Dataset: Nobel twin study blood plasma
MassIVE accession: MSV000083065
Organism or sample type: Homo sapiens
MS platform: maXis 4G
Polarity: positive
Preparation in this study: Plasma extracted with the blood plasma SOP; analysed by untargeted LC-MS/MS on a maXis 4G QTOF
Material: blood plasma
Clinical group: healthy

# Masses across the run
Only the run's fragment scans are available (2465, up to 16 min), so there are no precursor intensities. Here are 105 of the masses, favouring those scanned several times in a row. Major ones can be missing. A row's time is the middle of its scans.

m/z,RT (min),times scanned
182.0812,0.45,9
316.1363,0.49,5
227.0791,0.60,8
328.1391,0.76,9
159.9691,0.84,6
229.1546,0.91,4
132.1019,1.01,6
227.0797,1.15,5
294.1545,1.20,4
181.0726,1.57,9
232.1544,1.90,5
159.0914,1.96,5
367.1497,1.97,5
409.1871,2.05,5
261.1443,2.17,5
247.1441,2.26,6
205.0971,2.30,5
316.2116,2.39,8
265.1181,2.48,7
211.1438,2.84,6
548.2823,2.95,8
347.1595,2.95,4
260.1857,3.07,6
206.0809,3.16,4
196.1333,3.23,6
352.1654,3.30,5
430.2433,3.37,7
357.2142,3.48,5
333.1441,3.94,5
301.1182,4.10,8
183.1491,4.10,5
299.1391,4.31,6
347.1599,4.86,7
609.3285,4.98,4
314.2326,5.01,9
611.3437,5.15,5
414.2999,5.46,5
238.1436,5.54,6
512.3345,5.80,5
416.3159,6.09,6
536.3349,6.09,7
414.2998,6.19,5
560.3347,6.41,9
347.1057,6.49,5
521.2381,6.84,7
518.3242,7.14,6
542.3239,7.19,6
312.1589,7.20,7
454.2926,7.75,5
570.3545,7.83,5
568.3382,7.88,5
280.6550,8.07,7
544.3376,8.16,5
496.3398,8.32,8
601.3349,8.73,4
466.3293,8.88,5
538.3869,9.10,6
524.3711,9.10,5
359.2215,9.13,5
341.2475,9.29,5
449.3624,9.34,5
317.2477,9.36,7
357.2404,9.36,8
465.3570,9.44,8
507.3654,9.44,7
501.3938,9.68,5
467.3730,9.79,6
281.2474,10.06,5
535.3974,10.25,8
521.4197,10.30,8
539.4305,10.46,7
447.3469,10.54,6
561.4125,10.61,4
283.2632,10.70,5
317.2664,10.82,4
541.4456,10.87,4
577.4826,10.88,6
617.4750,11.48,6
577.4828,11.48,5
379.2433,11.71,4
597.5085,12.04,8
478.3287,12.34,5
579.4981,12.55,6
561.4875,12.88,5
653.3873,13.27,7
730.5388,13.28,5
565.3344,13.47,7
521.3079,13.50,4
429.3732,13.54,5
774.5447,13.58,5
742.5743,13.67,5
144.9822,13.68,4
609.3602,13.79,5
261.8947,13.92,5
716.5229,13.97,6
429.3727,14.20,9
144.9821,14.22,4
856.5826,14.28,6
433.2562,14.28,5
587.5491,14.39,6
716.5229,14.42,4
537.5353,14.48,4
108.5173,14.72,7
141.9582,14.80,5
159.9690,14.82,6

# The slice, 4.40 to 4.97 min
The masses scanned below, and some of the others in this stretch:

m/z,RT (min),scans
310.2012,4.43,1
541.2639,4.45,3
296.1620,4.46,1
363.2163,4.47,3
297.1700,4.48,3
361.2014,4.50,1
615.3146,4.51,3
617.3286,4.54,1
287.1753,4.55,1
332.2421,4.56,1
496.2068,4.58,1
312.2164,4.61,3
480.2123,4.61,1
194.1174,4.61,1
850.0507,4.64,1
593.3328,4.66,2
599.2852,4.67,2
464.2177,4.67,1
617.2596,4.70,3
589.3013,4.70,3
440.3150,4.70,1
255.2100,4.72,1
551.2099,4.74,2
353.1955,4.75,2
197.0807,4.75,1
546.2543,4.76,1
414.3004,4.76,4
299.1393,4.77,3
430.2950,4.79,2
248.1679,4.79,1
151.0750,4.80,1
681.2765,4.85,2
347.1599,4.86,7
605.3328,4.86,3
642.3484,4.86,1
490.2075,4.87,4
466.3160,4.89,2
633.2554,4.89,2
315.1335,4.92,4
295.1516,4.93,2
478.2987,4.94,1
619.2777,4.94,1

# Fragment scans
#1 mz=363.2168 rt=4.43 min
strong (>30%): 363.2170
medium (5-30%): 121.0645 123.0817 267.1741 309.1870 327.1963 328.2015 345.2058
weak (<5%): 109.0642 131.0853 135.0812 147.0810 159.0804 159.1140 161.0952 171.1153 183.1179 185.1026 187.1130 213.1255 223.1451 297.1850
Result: [M+H]+ of C21H30O5; a weak lead is Hydrocortisone, CC12CCC(=O)C=C1CCC1C2C(O)CC2(C)C1CCC2(O)C(=O)CO or something close to it.

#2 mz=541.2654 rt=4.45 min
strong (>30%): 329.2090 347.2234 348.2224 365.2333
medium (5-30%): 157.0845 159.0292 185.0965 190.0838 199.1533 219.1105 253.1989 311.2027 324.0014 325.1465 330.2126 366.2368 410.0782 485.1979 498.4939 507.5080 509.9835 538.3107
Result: Ion formula C27H41O11+; adduct and structure open. This scan alone may not settle the call.

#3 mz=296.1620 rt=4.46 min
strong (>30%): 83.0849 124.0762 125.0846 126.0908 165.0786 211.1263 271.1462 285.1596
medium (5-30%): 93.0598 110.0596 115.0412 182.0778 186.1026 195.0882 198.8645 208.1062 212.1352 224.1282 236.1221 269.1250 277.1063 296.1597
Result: Small ions: 126.0908 C7H12NO+, 110.0596 C6H8NO+, 83.0849 C6H11+.

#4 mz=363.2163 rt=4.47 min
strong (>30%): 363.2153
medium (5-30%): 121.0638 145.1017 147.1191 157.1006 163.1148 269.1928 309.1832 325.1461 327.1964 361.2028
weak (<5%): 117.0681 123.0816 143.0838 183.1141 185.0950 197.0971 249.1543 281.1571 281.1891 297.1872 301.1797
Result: Ion C21H31O5+, likely [M+H]+ of C21H30O5; structure open.

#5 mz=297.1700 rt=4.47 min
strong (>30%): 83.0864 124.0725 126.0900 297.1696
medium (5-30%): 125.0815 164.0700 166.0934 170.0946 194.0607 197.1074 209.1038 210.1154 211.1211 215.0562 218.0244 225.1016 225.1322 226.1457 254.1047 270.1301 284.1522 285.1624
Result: Small ions: 125.0815 C5H9N4+.

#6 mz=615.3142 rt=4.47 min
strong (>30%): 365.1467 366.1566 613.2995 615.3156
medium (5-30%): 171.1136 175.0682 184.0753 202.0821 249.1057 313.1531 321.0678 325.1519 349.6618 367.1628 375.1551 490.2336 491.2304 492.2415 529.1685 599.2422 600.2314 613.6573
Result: Ion formula probably C33H44N4NaO6+. Estimated probability 0.68.
Peak formulas, by exact mass:
  175.0682 C4H12N2NaO4+
  184.0753 C12H10NO+
  202.0821 C7H12N3O4+
  249.1057 C7H18N2NaO6+
  313.1531 C18H21N2O3+
  325.1519 C17H22N2NaO3+
  365.1467 C19H22N2NaO4+
  366.1566 C22H21N3NaO+
  615.3156 C33H44N4NaO6+ precursor
Chance of each structure for C33H44N4O6 [M+Na]+:
  0.46 Urobilinogen, CCC1=C(C)C(Cc2[nH]c(Cc3[nH]c(CC4NC(=O)C(C)=C4CC)c(C)c3CCC(=O)O)c(CCC(=O)O)c2C)NC1=O
  0.54 other

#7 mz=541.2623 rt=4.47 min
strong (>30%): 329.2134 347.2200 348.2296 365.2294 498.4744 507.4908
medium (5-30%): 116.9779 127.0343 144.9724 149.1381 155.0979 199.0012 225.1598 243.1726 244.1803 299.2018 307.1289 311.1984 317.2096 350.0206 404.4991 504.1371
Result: Ion formula C27H41O11+; adduct and structure open. This scan alone may not settle the call.

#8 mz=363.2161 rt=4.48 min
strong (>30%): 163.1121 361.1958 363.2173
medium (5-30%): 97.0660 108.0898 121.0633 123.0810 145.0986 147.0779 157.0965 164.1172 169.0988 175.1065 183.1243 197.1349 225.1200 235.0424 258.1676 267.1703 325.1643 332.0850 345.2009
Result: Ion formula probably C21H31O5+. Some main peaks are unassigned, so the spectrum may be mixed.

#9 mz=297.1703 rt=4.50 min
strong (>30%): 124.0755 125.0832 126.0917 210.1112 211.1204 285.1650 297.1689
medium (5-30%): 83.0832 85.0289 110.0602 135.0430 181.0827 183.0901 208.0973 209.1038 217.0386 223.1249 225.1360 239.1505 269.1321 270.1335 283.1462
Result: Small ions: 124.0755 C7H10NO+, 110.0602 C6H8NO+.

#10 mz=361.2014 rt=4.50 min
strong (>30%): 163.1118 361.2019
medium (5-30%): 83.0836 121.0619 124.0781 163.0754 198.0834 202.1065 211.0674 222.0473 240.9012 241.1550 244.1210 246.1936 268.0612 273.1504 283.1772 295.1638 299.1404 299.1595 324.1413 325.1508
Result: Ion formula C21H29O5+; adduct and structure open. This scan alone may not settle the call.

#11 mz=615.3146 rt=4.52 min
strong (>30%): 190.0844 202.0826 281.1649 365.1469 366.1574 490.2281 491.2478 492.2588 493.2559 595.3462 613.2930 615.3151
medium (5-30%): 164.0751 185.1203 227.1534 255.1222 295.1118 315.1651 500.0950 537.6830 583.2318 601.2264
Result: Ion C33H44N4NaO6+, likely [M+Na]+ of C33H44N4O6; structure open. This ion alone may not settle the call. Estimated probability 0.76.
Peak formulas, by exact mass:
  185.1203 C13H15N+•
  227.1534 C15H19N2+
  255.1222 C13H19O5+
  281.1649 C18H21N2O+
  295.1118 C22H15O+
  315.1651 C13H23N4O5+
  365.1469 C19H22N2NaO4+
  366.1574 C22H21N3NaO+
  492.2588 C27H37N2NaO5+•
  615.3151 C33H44N4NaO6+ precursor

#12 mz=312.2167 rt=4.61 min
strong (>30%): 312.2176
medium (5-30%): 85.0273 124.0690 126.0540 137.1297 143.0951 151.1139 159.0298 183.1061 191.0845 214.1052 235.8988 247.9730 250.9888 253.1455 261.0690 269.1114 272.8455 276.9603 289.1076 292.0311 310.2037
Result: Ion formula probably C17H30NO4+.

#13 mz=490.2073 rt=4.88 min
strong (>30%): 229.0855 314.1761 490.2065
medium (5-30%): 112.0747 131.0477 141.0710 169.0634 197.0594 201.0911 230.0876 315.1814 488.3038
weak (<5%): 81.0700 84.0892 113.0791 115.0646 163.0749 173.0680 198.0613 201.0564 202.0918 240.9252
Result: Ion C25H32NO9+, likely [M+H]+ of C25H31NO9; structure open.

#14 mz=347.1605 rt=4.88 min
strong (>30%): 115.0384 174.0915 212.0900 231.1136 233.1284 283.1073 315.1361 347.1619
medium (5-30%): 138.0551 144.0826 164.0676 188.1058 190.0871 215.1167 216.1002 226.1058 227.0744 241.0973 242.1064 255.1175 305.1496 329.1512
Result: Precursor loses C2H2O to 305.1496. Small ions: 138.0551 C7H8NO2+, 115.0384 C5H7O3+.

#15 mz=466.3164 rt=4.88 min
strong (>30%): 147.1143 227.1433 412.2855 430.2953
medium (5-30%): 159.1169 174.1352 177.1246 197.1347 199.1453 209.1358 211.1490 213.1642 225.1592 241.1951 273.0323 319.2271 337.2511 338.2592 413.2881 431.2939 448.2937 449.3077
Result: Ion formula C26H44NO6+; adduct and structure open.

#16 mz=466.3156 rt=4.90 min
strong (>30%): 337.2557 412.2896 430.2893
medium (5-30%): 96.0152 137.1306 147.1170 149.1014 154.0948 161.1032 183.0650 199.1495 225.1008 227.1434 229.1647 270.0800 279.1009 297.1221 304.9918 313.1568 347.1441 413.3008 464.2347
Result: Ion formula C26H44NO6+; adduct and structure open.

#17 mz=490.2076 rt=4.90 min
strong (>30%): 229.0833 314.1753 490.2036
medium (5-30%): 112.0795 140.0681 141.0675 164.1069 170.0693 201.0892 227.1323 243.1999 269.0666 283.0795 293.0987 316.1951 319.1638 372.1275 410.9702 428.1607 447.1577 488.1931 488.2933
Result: Ion formula probably C25H32NO9+. This scan alone may not settle the call.

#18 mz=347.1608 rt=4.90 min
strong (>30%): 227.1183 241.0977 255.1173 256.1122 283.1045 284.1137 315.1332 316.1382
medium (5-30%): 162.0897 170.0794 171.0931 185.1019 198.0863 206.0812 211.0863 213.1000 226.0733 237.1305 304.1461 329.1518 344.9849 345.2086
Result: Ion formula probably C18H23N2O5+. This scan alone may not settle the call.

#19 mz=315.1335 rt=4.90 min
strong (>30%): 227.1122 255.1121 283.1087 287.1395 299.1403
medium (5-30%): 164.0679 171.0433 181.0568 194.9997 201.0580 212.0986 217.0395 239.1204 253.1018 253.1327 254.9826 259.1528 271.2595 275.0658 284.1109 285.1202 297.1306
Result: Ion C17H19N2O4+, likely [M+H]+ of C17H18N2O4; structure open.

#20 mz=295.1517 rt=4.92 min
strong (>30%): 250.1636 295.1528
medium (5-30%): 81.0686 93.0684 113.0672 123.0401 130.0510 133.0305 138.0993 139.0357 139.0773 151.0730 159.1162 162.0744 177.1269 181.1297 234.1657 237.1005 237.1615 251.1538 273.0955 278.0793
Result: Ion formula probably C14H24NaO5+. This ion alone may not settle the call.

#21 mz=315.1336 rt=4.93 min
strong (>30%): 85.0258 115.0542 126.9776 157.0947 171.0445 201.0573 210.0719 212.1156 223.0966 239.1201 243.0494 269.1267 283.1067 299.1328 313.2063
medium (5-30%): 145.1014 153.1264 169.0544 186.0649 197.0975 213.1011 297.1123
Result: Ion formula probably C17H19N2O4+. This scan alone may not settle the call.

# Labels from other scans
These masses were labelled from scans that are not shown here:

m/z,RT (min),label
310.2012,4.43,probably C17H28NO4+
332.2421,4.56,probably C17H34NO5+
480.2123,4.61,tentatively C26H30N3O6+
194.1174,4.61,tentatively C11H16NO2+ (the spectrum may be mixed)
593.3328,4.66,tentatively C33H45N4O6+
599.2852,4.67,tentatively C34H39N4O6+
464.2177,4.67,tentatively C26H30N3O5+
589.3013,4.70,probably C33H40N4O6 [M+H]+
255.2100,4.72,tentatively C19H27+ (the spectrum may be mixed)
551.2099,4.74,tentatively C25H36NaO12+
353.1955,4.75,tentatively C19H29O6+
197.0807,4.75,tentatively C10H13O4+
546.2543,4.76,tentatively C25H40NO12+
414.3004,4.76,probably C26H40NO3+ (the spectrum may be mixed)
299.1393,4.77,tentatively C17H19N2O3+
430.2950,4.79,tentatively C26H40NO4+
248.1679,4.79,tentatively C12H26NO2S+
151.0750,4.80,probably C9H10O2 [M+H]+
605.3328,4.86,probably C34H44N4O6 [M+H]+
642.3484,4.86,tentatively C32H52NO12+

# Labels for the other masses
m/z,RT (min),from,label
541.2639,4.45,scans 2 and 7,probably C27H41O11+
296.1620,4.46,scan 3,unlabelled
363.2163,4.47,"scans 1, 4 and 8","tentatively Hydrocortisone or an isomer, C21H30O5 [M+H]+"
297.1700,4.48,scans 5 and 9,unlabelled
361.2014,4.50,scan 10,probably C21H29O5+
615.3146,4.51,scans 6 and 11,probably C33H44N4O6 [M+Na]+
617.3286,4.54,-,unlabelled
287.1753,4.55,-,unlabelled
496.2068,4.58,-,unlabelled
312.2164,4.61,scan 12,tentatively C17H30NO4+
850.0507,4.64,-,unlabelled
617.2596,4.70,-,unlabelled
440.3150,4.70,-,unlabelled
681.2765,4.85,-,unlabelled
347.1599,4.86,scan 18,tentatively C18H23N2O5+
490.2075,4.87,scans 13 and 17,probably C25H31NO9 [M+H]+
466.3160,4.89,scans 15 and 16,probably C26H44NO6+
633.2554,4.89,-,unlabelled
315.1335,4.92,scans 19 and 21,probably C17H18N2O4 [M+H]+
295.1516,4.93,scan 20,tentatively C14H24NaO5+
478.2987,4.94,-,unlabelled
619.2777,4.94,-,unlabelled